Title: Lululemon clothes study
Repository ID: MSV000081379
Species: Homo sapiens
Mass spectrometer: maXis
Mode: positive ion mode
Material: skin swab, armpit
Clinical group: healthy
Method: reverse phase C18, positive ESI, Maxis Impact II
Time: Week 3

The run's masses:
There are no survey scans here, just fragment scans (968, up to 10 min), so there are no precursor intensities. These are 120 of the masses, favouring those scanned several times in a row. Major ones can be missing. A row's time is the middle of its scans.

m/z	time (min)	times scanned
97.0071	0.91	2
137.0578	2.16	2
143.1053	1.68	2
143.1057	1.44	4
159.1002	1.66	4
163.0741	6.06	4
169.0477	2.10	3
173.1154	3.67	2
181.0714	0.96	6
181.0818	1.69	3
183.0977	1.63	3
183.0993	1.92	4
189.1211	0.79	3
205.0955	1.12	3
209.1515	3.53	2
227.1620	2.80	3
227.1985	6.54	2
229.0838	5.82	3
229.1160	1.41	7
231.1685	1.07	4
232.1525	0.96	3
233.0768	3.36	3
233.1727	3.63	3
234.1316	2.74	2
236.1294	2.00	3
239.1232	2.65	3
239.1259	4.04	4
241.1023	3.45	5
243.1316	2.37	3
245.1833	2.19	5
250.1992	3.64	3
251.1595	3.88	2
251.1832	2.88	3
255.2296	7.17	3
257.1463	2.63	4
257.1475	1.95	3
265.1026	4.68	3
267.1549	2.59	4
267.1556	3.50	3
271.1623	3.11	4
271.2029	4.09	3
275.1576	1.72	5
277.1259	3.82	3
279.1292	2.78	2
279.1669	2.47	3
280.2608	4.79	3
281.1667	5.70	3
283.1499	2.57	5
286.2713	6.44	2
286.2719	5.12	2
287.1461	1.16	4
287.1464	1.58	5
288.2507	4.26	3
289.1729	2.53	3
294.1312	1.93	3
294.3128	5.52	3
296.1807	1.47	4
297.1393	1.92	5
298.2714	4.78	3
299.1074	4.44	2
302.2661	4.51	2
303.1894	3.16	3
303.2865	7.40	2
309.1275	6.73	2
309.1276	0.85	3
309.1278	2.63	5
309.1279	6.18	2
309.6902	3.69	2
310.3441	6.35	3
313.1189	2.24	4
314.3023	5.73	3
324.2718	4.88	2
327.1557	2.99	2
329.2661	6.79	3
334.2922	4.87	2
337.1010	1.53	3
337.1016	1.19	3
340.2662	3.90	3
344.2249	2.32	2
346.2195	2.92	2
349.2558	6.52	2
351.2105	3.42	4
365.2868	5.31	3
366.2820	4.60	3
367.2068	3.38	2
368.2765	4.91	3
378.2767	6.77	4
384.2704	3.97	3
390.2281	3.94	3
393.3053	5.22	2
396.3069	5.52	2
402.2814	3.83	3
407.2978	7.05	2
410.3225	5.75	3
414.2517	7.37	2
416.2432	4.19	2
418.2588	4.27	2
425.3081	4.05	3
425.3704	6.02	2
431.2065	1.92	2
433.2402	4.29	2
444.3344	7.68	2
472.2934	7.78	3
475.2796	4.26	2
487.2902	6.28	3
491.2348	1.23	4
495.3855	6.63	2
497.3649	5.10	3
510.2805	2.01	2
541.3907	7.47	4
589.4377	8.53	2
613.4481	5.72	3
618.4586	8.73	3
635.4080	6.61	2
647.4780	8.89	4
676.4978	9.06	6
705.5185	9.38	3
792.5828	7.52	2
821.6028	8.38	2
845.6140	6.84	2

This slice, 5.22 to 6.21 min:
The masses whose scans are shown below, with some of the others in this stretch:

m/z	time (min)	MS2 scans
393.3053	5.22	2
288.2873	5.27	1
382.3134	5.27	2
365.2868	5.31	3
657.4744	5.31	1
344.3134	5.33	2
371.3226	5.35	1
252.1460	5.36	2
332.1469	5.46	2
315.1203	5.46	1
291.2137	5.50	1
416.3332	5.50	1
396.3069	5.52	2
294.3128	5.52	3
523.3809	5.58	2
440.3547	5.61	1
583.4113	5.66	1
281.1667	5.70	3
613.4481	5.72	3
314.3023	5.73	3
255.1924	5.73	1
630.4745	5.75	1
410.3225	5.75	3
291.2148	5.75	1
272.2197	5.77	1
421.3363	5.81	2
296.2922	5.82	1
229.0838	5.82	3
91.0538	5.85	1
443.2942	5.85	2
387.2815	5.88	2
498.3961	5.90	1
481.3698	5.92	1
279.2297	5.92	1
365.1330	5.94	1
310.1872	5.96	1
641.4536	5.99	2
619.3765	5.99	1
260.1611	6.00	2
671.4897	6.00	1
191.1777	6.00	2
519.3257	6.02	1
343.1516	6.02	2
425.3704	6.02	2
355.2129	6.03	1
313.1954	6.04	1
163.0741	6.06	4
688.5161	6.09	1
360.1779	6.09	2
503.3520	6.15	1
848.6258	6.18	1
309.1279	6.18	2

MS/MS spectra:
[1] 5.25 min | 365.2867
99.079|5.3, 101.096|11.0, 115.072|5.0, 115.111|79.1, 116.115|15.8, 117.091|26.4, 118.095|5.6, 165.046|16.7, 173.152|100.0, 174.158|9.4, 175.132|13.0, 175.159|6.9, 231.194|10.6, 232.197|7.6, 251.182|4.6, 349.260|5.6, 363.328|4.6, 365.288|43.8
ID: C19H41O6+; most likely C19H40O6 as [M+H]+. No structure assigned.
Possible structures for C19H40O6 [M+H]+ (probability): CC(C)COC(C)COC(C)COC(C)COC(C)COC(C)CO 0.09 | CCCCOC(C)COC(C)COC(C)COC(C)COC(C)CO 0.08 | 5,8,11,14-tetramethyl-4,7,10,13,16-pentaoxaicosan-2-ol, CCCCOCC(C)OCC(C)OCC(C)OCC(C)OCC(C)O 0.07 | something else 0.76
Peaks: 99.079 = C6H11O+ | 101.096 = C6H13O+ | 115.111 = C7H15O+ | 117.091 = C6H13O2+ | 173.152 = C10H21O2+ | 175.132 = C9H19O3+ | 231.194 = C13H27O3+ | 349.260 = C18H37O6+ (loss of CH4) | 365.288 = C19H41O6+ precursor

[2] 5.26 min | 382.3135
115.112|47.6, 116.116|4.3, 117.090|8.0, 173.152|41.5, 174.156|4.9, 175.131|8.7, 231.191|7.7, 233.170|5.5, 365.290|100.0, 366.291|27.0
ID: Comes out with scan 1, and the two masses fit one molecule, C19H40O6, as [M+H]+ there and [M+NH4]+ here. That would make the ion C19H44NO6+.
Possible structures for C19H40O6 [M+NH4]+ (probability): 5,8,11,14-tetramethyl-4,7,10,13,16-pentaoxaicosan-2-ol, CCCCOCC(C)OCC(C)OCC(C)OCC(C)OCC(C)O 0.47 | CCCCOC(C)COC(C)COC(C)COC(C)COC(C)CO 0.11 | CC(C)COC(C)COC(C)COC(C)COC(C)COC(C)CO 0.09 | something else 0.33
Peaks: 115.112 = C7H15O+ | 117.090 = C6H13O2+ | 173.152 = C10H21O2+ | 365.290 = C19H41O6+ (loss of NH3)

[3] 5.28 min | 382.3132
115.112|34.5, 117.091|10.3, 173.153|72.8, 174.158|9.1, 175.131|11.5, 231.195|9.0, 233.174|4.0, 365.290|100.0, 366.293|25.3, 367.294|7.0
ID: Appears at about the same time as scan 1, and the two masses fit one molecule, C19H40O6, as [M+H]+ there and [M+NH4]+ here. That would make the ion C19H44NO6+.
Possible structures for C19H40O6 [M+NH4]+ (probability): 5,8,11,14-tetramethyl-4,7,10,13,16-pentaoxaicosan-2-ol, CCCCOCC(C)OCC(C)OCC(C)OCC(C)OCC(C)O 0.47 | CCCCOC(C)COC(C)COC(C)COC(C)COC(C)CO 0.11 | CC(C)COC(C)COC(C)COC(C)COC(C)COC(C)CO 0.09 | something else 0.33
Peaks: 115.112 = C7H15O+ | 117.091 = C6H13O2+ | 173.153 = C10H21O2+ | 175.131 = C9H19O3+ | 365.290 = C19H41O6+ (loss of NH3)

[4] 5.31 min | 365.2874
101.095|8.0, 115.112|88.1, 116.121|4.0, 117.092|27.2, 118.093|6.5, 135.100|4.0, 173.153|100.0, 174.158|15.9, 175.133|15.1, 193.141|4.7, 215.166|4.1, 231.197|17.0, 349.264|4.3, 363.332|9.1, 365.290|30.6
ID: C19H41O6+; most likely C19H40O6 as [M+H]+. No structure assigned. Class: Organooxygen compounds.
Possible structures for C19H40O6 [M+H]+ (probability): CC(C)COC(C)COC(C)COC(C)COC(C)COC(C)CO 0.09 | CCCCOC(C)COC(C)COC(C)COC(C)COC(C)CO 0.08 | 5,8,11,14-tetramethyl-4,7,10,13,16-pentaoxaicosan-2-ol, CCCCOCC(C)OCC(C)OCC(C)OCC(C)OCC(C)O 0.07 | something else 0.76
Peaks: 101.095 = C6H13O+ | 115.112 = C7H15O+ | 117.092 = C6H13O2+ | 135.100 = C6H15O3+ | 173.153 = C10H21O2+ | 175.133 = C9H19O3+ | 193.141 = C9H21O4+ | 231.197 = C13H27O3+ | 365.290 = C19H41O6+ precursor

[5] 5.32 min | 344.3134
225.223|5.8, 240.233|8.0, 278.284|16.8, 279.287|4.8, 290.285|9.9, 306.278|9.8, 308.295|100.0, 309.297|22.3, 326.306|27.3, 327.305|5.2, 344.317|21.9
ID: C20H42NO3+; most likely C20H41NO3 as [M+H]+. No structure assigned.
Peaks: 225.223 = C15H29O+ | 240.233 = C15H30NO+ | 278.284 = C19H36N+ | 290.285 = C20H36N+ (loss of 3 H2O) | 308.295 = C20H38NO+ (loss of 2 H2O) | 326.306 = C20H40NO2+ (loss of H2O) | 344.317 = C20H42NO3+ precursor

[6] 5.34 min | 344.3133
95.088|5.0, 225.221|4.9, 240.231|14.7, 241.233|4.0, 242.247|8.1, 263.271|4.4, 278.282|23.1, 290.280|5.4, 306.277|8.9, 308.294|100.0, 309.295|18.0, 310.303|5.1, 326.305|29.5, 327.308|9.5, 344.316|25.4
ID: Composition C20H42NO3+; not identified further.
Peaks: 225.221 = C15H29O+ | 240.231 = C15H30NO+ | 242.247 = C15H32NO+ | 263.271 = C19H35+ | 278.282 = C19H36N+ | 308.294 = C20H38NO+ (loss of 2 H2O) | 326.305 = C20H40NO2+ (loss of H2O) | 344.316 = C20H42NO3+ precursor

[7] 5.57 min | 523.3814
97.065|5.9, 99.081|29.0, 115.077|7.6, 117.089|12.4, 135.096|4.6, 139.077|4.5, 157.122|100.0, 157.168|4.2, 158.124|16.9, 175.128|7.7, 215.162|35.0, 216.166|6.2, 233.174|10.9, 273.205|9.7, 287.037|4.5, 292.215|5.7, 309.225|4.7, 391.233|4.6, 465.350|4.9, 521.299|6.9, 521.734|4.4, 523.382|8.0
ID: C27H55O9+; most likely C27H54O9 as [M+H]+. No structure assigned. Class: Organooxygen compounds.
Possible structures for C27H54O9 [M+H]+ (probability): C=CCOCC(C)OCC(C)OCC(C)OCC(C)OCC(C)OCC(C)OCC(C)OCC(C)O (in silico) 0.14 | C=CCOC(C)COC(C)COC(C)COC(C)COC(C)COC(C)COC(C)COC(C)CO (in silico) 0.04 | something else 0.82
Peaks: 97.065 = C6H9O+ | 99.081 = C6H11O+ | 115.077 = C6H11O2+ | 117.089 = C6H13O2+ | 139.077 = C8H11O2+ | 157.122 = C9H17O2+ | 215.162 = C12H23O3+ | 233.174 = C12H25O4+ | 273.205 = C15H29O4+ | 309.225 = C15H33O6+ | 523.382 = C27H55O9+ precursor

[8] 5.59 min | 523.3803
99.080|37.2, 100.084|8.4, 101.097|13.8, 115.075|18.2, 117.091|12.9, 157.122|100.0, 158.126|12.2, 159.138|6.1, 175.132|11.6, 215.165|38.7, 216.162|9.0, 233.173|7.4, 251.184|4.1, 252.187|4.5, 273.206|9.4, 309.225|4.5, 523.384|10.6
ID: C27H55O9+; most likely C27H54O9 as [M+H]+. No structure assigned. Class: Organooxygen compounds.
Possible structures for C27H54O9 [M+H]+ (probability): C=CCOCC(C)OCC(C)OCC(C)OCC(C)OCC(C)OCC(C)OCC(C)OCC(C)O (in silico) 0.14 | C=CCOC(C)COC(C)COC(C)COC(C)COC(C)COC(C)COC(C)COC(C)CO (in silico) 0.04 | something else 0.82
Peaks: 99.080 = C6H11O+ | 101.097 = C6H13O+ | 115.075 = C6H11O2+ | 117.091 = C6H13O2+ | 157.122 = C9H17O2+ | 159.138 = C9H19O2+ | 175.132 = C9H19O3+ | 215.165 = C12H23O3+ | 233.173 = C12H25O4+ | 251.184 = C12H27O5+ | 273.206 = C15H29O4+ | 309.225 = C15H33O6+ | 523.384 = C27H55O9+ precursor

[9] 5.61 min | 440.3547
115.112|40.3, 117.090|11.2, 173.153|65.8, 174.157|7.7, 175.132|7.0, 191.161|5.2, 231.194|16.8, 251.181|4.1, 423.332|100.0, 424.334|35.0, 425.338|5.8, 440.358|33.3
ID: C22H50NO7+; most likely C22H46O7 as [M+NH4]+. No structure assigned.
Possible structures for C22H46O7 [M+NH4]+ (probability): CCCCOCC(C)OCC(C)OCC(C)OCC(C)OCC(C)OCC(C)O 0.42 | CCCCOC(C)COC(C)COC(C)COC(C)COC(C)COC(C)CO 0.18 | CC(C)COC(C)COC(C)COC(C)COC(C)COC(C)COC(C)CO 0.09 | something else 0.31
Peaks: 115.112 = C7H15O+ | 117.090 = C6H13O2+ | 173.153 = C10H21O2+ | 175.132 = C9H19O3+ | 231.194 = C13H27O3+ | 423.332 = C22H47O7+ (loss of NH3) | 440.358 = C22H50NO7+ precursor

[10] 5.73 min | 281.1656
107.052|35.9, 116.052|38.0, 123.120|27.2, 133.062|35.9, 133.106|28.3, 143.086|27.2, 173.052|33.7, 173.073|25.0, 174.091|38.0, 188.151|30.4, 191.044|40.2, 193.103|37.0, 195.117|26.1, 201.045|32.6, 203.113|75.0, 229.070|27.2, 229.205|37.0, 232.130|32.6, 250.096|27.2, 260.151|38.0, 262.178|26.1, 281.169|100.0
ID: No formula scored well. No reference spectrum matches.

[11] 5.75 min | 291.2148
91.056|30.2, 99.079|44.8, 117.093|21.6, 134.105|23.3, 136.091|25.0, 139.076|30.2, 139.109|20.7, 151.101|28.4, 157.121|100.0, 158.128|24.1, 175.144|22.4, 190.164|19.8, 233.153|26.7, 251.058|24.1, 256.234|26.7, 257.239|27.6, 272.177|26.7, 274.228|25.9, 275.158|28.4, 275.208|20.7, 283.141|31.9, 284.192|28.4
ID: Fragments with one fitting formula: 117.093 C6H13O2+. No formula scored well. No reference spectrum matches.

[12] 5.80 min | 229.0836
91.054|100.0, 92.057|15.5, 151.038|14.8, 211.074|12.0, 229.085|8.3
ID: C14H13O3+; most likely C14H12O3 as [M+H]+. No structure assigned.
Possible structures for C14H12O3 [M+H]+ (probability): 4-(Benzyloxy)benzoic acid, O=C(O)c1ccc(OCc2ccccc2)cc1 0.40 | 2-Benzyloxybenzoic acid, O=C(O)c1ccccc1OCc1ccccc1 0.15 | something else 0.45
Peaks: 91.054 = C7H7+ | 151.038 = C8H7O3+ (loss of C6H6) | 211.074 = C14H11O2+ (loss of H2O) | 229.085 = C14H13O3+ precursor

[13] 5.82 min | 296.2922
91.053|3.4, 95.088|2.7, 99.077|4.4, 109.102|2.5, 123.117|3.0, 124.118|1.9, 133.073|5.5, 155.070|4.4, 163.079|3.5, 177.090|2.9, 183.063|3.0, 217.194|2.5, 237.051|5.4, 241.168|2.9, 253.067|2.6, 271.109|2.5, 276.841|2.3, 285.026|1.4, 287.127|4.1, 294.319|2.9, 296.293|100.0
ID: Ion formula probably C19H38NO+. Possibly formed in the source.

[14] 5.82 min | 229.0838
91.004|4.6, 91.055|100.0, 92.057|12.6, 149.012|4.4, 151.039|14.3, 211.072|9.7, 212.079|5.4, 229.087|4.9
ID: C14H13O3+; most likely C14H12O3 as [M+H]+. No structure assigned. A better scan would help confirm this.
Possible structures for C14H12O3 [M+H]+ (probability): 4-(Benzyloxy)benzoic acid, O=C(O)c1ccc(OCc2ccccc2)cc1 0.30 | 3-phenylmethoxybenzoic acid, O=C(O)c1cccc(OCc2ccccc2)c1 0.03 | something else 0.67
Peaks: 91.055 = C7H7+ | 151.039 = C8H7O3+ (loss of C6H6) | 229.087 = C14H13O3+ precursor

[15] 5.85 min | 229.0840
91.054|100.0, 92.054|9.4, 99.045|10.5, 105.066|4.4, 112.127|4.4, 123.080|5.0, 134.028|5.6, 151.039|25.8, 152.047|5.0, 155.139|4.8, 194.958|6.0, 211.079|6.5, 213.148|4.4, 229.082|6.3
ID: C14H13O3+; most likely C14H12O3 as [M+H]+. No structure assigned.
Possible structures for C14H12O3 [M+H]+ (probability): 4-(Benzyloxy)benzoic acid, O=C(O)c1ccc(OCc2ccccc2)cc1 0.40 | 2-Benzyloxybenzoic acid, O=C(O)c1ccccc1OCc1ccccc1 0.15 | something else 0.45
Peaks: 91.054 = C7H7+ | 99.045 = C5H7O2+ | 151.039 = C8H7O3+ (loss of C6H6)

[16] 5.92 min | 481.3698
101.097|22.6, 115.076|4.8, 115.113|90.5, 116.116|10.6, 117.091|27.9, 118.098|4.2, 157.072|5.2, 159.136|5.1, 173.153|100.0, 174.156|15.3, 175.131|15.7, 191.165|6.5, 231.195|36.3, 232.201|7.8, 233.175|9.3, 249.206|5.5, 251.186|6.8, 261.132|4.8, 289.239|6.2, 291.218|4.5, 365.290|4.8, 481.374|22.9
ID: C25H53O8+; most likely C25H52O8 as [M+H]+. No structure assigned. Class: Organooxygen compounds.
Possible structures for C25H52O8 [M+H]+ (probability): CCCCOCC(C)OCC(C)OCC(C)OCC(C)OCC(C)OCC(C)OCC(C)O 0.15 | CC(C)COC(C)COC(C)COC(C)COC(C)COC(C)COC(C)COC(C)CO 0.15 | CCCCOC(C)COC(C)COC(C)COC(C)COC(C)COC(C)COC(C)CO 0.06 | CCC(C)OCC(C)OCC(C)OCC(C)OCC(C)OCC(C)OCC(C)OCC(C)O 0.04 | something else 0.60
Peaks: 101.097 = C6H13O+ | 115.076 = C6H11O2+ | 115.113 = C7H15O+ | 117.091 = C6H13O2+ | 173.153 = C10H21O2+ | 175.131 = C9H19O3+ | 191.165 = C10H23O3+ | 231.195 = C13H27O3+ | 233.175 = C12H25O4+ | 249.206 = C13H29O4+ | 251.186 = C12H27O5+ | 261.132 = C12H21O6+ | 289.239 = C16H33O4+ | 291.218 = C15H31O5+ | 365.290 = C19H41O6+ | 481.374 = C25H53O8+ precursor

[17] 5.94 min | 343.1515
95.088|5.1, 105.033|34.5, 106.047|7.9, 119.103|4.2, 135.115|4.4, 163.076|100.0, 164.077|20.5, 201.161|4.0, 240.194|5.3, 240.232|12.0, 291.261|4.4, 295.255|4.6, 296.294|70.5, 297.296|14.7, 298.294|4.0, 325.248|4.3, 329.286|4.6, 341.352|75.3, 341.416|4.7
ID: Likely Di(propylene glycol) dibenzoate, CC(COCC(C)OC(=O)c1ccccc1)OC(=O)c1ccccc1 or a close isomer (C20H22O5, [M+H]+). Some main peaks are unassigned, so the spectrum may be mixed.

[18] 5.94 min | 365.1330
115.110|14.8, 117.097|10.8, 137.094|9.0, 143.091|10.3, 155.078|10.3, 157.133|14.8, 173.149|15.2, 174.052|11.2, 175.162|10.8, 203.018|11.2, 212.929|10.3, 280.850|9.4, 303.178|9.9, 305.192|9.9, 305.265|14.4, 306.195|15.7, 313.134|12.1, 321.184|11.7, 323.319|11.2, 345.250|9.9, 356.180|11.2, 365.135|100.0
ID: Appears at about the same time as scan 17, and the two masses fit one molecule, C20H22O5, as [M+H]+ there and [M+Na]+ here. So this ion is probably C20H22NaO5+.

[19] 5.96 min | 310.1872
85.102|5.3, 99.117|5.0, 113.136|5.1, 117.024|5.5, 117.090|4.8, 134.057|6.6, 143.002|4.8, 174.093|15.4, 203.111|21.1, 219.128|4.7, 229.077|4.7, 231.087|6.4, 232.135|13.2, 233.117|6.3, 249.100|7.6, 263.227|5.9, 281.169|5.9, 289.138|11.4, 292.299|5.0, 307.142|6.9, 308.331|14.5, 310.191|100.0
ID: Fragments with one fitting formula: 99.117 C7H15+, 85.102 C6H13+. No formula scored well. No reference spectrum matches.

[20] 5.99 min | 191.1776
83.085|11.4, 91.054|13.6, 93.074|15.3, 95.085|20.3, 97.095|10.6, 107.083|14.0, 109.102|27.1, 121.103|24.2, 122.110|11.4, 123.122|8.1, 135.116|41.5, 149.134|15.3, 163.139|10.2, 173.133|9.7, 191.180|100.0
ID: Composition C14H23+; not identified further.
Peaks: 83.085 = C6H11+ | 91.054 = C7H7+ | 95.085 = C7H11+ (loss of C7H12) | 109.102 = C8H13+ (loss of C6H10) | 121.103 = C9H13+ (loss of C5H10) | 135.116 = C10H15+ (loss of C4H8) | 149.134 = C11H17+ (loss of C3H6) | 191.180 = C14H23+ precursor

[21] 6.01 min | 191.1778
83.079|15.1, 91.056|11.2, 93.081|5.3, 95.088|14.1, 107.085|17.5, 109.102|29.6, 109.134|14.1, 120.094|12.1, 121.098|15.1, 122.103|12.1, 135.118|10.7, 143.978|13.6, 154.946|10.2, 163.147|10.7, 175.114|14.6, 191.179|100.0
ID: Composition C14H23+; not identified further. A better scan would help confirm this.

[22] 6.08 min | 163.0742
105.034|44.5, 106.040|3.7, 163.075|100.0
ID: Composition C10H11O2+; not identified further. Possibly formed in the source.
Peaks: 105.034 = C7H5O+ (loss of C3H6O) | 163.075 = C10H11O2+ precursor

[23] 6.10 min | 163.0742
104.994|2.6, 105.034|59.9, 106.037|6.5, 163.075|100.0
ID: Composition C10H11O2+; not identified further. Possibly formed in the source.
Peaks: 105.034 = C7H5O+ (loss of C3H6O) | 163.075 = C10H11O2+ precursor

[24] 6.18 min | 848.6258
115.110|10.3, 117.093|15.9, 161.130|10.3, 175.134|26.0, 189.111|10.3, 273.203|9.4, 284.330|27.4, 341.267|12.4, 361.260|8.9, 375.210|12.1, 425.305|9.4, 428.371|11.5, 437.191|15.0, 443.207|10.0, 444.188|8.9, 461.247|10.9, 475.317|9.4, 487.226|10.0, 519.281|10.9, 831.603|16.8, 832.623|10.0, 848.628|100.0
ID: Ion formula probably C42H90NO15+. Another ion of the same compound would help confirm this.

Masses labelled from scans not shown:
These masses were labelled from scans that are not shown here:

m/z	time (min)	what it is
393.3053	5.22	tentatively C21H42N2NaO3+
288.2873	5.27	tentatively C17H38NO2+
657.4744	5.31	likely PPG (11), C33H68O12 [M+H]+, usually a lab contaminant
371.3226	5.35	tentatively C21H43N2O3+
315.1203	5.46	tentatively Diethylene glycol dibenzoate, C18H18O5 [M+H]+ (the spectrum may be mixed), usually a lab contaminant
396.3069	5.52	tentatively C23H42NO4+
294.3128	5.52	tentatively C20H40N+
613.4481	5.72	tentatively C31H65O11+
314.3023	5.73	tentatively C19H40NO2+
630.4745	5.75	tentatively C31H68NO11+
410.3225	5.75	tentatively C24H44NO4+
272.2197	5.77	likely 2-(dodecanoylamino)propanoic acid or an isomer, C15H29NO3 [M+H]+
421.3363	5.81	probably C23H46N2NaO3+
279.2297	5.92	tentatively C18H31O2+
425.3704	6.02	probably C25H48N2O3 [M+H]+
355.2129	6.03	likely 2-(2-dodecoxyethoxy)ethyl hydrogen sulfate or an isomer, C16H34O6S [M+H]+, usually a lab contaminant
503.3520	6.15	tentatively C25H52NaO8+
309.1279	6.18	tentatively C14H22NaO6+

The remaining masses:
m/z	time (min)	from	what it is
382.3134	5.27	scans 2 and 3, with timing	probably [M+NH4]+ of the molecule that gives 365.2868 (C19H40O6)
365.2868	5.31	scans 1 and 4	probably C19H40O6 [M+H]+
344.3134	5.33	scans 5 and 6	probably C20H41NO3 [M+H]+
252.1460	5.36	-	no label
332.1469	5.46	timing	probably [M+NH4]+ of the molecule that gives 315.1203 (tentatively Diethylene glycol dibenzoate), usually a lab contaminant
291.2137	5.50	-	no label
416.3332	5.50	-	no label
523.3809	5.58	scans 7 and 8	probably C27H54O9 [M+H]+
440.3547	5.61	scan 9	probably C22H46O7 [M+NH4]+
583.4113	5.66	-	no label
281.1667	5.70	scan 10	no label
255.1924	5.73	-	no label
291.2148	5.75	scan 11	no label
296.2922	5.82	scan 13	tentatively C19H38NO+
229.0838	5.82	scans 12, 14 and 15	probably C14H12O3 [M+H]+
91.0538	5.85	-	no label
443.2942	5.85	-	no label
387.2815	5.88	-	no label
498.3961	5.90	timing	probably [M+NH4]+ of the molecule that gives 481.3698 (C25H52O8)
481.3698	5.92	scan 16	probably C25H52O8 [M+H]+
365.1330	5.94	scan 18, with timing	probably [M+Na]+ of the molecule that gives 343.1516 (likely Di(propylene glycol) dibenzoate or an isomer), usually a lab contaminant
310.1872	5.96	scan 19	no label
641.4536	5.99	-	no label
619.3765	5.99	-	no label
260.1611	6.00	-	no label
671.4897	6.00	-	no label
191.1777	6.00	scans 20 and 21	C14H23+
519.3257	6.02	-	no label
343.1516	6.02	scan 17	likely Di(propylene glycol) dibenzoate or an isomer, C20H22O5 [M+H]+ (the spectrum may be mixed), usually a lab contaminant
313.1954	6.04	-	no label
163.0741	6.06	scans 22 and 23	C10H11O2+
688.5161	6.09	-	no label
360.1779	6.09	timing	probably [M+NH4]+ of the molecule that gives 343.1516 (likely Di(propylene glycol) dibenzoate or an isomer), usually a lab contaminant
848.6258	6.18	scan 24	tentatively C42H90NO15+

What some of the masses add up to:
- At 5.31 min, 2 masses probably come from one molecule, C19H40O6: 365.2868 [M+H]+ and 382.3134 [M+NH4]+.
- At 5.46 min, 2 masses probably come from one molecule, tentatively Diethylene glycol dibenzoate (C18H18O5), usually a lab contaminant: 315.1203 [M+H]+ and 332.1469 [M+NH4]+.
- At 5.92 min, 2 masses probably come from one molecule, C25H52O8: 481.3698 [M+H]+ and 498.3961 [M+NH4]+.
- At 6.02 min, 3 masses probably come from one molecule, likely Di(propylene glycol) dibenzoate or an isomer (C20H22O5), usually a lab contaminant: 343.1516 [M+H]+, 365.1330 [M+Na]+ and 360.1779 [M+NH4]+.